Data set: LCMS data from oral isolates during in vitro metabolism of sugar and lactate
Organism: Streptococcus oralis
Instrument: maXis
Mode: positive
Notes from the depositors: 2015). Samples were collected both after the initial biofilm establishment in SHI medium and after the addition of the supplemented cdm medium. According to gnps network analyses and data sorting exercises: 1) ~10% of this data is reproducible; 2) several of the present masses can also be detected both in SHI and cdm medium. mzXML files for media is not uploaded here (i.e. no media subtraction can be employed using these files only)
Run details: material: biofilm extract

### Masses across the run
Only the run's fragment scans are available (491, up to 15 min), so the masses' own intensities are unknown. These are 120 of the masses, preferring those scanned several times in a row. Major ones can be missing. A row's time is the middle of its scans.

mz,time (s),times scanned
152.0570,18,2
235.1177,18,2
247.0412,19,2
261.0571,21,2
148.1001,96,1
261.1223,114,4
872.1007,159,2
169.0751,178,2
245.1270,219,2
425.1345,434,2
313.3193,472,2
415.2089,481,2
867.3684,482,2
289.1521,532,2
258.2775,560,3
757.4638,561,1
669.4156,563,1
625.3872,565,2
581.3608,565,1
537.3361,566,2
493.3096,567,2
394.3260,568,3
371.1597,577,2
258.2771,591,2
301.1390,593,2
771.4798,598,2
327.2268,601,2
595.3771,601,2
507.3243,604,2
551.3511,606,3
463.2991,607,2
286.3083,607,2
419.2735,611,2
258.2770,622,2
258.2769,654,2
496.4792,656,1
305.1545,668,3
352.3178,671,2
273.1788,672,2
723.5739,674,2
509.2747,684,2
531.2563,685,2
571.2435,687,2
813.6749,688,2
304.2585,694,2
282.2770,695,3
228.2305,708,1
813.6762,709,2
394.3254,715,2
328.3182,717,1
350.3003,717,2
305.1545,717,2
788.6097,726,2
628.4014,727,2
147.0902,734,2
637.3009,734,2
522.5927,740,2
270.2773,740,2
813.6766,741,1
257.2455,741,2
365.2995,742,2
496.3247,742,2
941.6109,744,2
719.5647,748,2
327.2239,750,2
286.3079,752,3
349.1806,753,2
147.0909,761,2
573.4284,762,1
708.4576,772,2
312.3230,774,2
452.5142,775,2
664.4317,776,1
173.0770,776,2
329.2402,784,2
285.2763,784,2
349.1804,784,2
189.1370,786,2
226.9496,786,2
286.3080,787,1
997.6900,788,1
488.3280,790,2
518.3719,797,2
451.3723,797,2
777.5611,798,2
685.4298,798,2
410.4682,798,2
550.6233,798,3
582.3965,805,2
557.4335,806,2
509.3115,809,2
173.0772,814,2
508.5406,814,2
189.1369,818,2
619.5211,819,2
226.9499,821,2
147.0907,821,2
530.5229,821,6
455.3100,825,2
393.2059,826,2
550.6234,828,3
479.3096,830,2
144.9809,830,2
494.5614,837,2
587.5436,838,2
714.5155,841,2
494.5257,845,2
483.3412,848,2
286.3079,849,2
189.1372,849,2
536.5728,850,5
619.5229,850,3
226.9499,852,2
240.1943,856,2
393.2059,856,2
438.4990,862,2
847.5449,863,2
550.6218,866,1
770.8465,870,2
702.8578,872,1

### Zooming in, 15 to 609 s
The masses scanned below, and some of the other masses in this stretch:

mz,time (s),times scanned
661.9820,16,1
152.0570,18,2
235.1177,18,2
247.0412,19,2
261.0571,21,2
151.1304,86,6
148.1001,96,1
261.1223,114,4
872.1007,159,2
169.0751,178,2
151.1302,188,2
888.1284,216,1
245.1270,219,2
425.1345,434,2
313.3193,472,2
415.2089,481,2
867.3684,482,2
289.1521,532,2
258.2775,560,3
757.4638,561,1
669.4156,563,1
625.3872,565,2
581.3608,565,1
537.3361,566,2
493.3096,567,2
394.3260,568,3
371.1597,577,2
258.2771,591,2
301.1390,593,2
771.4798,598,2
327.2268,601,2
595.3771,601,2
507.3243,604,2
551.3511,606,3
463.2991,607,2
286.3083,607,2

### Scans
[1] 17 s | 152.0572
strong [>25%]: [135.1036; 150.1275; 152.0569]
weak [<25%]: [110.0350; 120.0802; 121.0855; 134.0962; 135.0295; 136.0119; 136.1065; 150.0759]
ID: Composition C5H6N5O+; not identified further. Much of the strong signal is not assigned to this ion.

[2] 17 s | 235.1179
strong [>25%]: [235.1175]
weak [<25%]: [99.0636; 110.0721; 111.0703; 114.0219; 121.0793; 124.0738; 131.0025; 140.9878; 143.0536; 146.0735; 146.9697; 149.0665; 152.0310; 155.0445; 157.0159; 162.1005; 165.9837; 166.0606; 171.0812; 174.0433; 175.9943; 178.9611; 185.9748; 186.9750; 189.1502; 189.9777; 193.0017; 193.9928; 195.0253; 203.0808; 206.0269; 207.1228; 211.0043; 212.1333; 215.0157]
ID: Composition C11H15N4O2+; not identified further. A better scan would help confirm this.

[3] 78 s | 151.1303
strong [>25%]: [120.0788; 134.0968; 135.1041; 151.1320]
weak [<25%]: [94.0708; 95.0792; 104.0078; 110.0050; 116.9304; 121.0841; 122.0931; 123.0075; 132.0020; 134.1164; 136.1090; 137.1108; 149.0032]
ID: By mass alone: 121.0841 C5H13O3+.

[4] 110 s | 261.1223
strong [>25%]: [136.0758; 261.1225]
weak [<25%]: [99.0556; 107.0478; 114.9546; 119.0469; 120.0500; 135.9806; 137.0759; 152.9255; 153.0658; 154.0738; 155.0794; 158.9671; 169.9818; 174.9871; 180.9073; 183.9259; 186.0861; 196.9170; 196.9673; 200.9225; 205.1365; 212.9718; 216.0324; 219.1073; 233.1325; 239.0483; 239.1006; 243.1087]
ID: Composition C14H17N2O3+; not identified further. A better scan would help confirm this.

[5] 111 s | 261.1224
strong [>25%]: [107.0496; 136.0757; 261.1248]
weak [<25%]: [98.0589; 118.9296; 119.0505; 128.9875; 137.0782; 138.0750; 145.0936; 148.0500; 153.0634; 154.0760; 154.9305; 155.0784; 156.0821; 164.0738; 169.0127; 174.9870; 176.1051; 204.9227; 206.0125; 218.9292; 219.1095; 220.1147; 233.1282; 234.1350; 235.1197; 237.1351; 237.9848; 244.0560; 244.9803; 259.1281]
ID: Tentatively cyclo(tyrosyl-prolyl), O=C1NC(Cc2ccc(O)cc2)C(=O)N2CCCC12 or a related isomer (C14H16N2O3, [M+H]+).

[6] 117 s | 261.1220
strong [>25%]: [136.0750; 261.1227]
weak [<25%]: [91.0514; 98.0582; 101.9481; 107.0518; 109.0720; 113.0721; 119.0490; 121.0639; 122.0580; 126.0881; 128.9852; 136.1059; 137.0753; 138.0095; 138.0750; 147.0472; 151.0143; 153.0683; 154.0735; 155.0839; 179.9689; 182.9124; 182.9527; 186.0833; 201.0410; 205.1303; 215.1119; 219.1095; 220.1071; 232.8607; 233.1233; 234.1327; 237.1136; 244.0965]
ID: Tentatively cyclo(tyrosyl-prolyl), O=C1NC(Cc2ccc(O)cc2)C(=O)N2CCCC12 or a related isomer (C14H16N2O3, [M+H]+).

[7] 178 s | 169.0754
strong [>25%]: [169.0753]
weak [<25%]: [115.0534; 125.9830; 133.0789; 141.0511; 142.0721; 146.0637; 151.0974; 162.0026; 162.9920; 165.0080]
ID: Composition C11H9N2+; not identified further. A better scan would help confirm this.

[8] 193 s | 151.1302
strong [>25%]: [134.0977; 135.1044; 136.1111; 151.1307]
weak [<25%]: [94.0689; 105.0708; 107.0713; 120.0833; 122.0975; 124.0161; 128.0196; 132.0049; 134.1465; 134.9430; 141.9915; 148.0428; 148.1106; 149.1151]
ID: By mass alone: 149.1151 C7H17O3+.

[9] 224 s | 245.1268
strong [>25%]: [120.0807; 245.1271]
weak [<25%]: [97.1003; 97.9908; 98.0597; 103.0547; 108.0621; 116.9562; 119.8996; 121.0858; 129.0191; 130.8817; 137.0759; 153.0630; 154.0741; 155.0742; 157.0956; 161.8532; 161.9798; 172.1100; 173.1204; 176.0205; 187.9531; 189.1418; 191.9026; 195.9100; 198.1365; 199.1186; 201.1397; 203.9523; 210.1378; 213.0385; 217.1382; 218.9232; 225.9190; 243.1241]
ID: Composition C14H17N2O2+; not identified further. A better scan would help confirm this.

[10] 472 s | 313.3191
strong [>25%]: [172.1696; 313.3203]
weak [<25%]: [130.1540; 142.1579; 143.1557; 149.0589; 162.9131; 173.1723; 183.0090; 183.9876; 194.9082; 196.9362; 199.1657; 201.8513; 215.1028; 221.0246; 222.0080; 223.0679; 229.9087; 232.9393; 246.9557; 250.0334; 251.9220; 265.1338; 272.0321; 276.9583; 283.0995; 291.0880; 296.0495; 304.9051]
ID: By mass alone: 143.1557 C8H19N2+, 142.1579 C9H20N+.

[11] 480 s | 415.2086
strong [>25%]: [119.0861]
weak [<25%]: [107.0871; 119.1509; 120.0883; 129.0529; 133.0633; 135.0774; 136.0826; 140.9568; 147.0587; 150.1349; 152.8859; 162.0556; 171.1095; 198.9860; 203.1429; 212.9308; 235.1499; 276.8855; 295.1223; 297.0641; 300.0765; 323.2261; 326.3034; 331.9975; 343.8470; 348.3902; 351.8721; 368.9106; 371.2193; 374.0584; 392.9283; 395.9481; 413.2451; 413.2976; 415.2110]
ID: Tentative composition C22H32NaO6+.
Fragment ions: 107.0871 C8H11+; 119.0861 C9H11+; 135.0774 C7H12NaO+; 203.1429 C14H19O+; 371.2193 C21H32NaO4+; 415.2110 C22H32NaO6+ precursor

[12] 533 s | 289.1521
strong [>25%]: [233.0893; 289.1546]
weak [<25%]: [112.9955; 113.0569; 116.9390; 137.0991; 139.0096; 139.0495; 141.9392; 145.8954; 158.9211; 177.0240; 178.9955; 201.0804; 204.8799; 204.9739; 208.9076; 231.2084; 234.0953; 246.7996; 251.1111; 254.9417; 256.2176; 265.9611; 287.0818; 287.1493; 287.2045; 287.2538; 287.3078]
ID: Tentative composition C12H27NaO4P+. A better scan would help confirm this.

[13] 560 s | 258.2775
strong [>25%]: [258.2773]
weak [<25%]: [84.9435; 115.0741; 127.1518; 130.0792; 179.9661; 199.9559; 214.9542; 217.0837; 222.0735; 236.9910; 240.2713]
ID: Tentative composition C16H36NO+. A better scan would help confirm this.

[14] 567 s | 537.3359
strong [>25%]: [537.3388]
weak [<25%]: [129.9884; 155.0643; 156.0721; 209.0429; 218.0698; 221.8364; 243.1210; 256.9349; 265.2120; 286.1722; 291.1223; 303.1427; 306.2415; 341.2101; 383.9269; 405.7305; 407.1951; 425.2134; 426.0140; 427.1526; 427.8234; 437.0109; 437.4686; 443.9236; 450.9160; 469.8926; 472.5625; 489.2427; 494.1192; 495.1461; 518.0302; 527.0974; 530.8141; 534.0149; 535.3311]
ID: Tentative composition C28H50NaO8+. A better scan would help confirm this.

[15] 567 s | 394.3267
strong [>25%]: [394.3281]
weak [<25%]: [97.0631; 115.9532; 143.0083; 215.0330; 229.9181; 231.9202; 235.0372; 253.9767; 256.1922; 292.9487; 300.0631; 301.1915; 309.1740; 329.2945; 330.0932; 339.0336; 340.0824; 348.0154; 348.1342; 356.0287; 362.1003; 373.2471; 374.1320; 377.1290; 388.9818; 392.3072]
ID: Tentative composition C22H45NNaO3+. This ion alone may not settle the call.

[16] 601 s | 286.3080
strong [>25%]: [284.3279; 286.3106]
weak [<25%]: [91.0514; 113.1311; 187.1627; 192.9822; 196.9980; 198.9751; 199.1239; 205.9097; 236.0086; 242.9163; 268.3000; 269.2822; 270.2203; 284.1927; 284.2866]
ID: Tentative composition C18H40NO+. A better scan would help confirm this.

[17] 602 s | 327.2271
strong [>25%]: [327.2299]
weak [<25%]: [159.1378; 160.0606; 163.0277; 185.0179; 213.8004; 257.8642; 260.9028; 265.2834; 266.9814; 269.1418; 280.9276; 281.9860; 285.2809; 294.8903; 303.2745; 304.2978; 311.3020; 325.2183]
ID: Composition C20H32NaO2+; not identified further. This ion alone may not settle the call.

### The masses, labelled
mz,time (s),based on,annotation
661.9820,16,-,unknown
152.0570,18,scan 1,probably C5H6N5O+ (the spectrum may be mixed)
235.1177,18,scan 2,probably C11H15N4O2+
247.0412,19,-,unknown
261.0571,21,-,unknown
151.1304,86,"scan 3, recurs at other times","unknown (perhaps background, or a peak's tail)"
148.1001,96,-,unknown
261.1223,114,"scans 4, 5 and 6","tentatively cyclo(tyrosyl-prolyl) or an isomer, C14H16N2O3 [M+H]+"
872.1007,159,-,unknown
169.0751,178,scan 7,probably C11H9N2+
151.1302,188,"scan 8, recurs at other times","unknown (perhaps background, or a peak's tail)"
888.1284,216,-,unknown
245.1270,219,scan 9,probably C14H17N2O2+
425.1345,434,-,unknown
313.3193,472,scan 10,unknown
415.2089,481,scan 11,tentatively C22H32NaO6+
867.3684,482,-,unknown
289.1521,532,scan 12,tentatively C12H27NaO4P+
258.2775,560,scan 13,tentatively C16H36NO+
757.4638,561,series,"likely an ethoxylated polymer, in a series with steps of C2H4O"
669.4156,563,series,"likely an ethoxylated polymer, in a series with steps of C2H4O"
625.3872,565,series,"likely an ethoxylated polymer, in a series with steps of C2H4O"
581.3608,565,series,"likely an ethoxylated polymer, in a series with steps of C2H4O"
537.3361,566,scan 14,"tentatively C28H50NaO8+, in a PEG-type series, so probably a contaminant"
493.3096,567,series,"likely an ethoxylated polymer, in a series with steps of C2H4O"
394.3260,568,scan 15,tentatively C22H45NNaO3+
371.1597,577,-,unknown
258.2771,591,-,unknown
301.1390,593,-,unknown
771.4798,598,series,"likely an ethoxylated polymer, in a series with steps of C2H4O"
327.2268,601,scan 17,probably C20H32NaO2+
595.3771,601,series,"likely an ethoxylated polymer, in a series with steps of C2H4O"
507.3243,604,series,"likely an ethoxylated polymer, in a series with steps of C2H4O"
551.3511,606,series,"likely an ethoxylated polymer, in a series with steps of C2H4O"
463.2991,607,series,"likely an ethoxylated polymer, in a series with steps of C2H4O"
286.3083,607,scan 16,tentatively C18H40NO+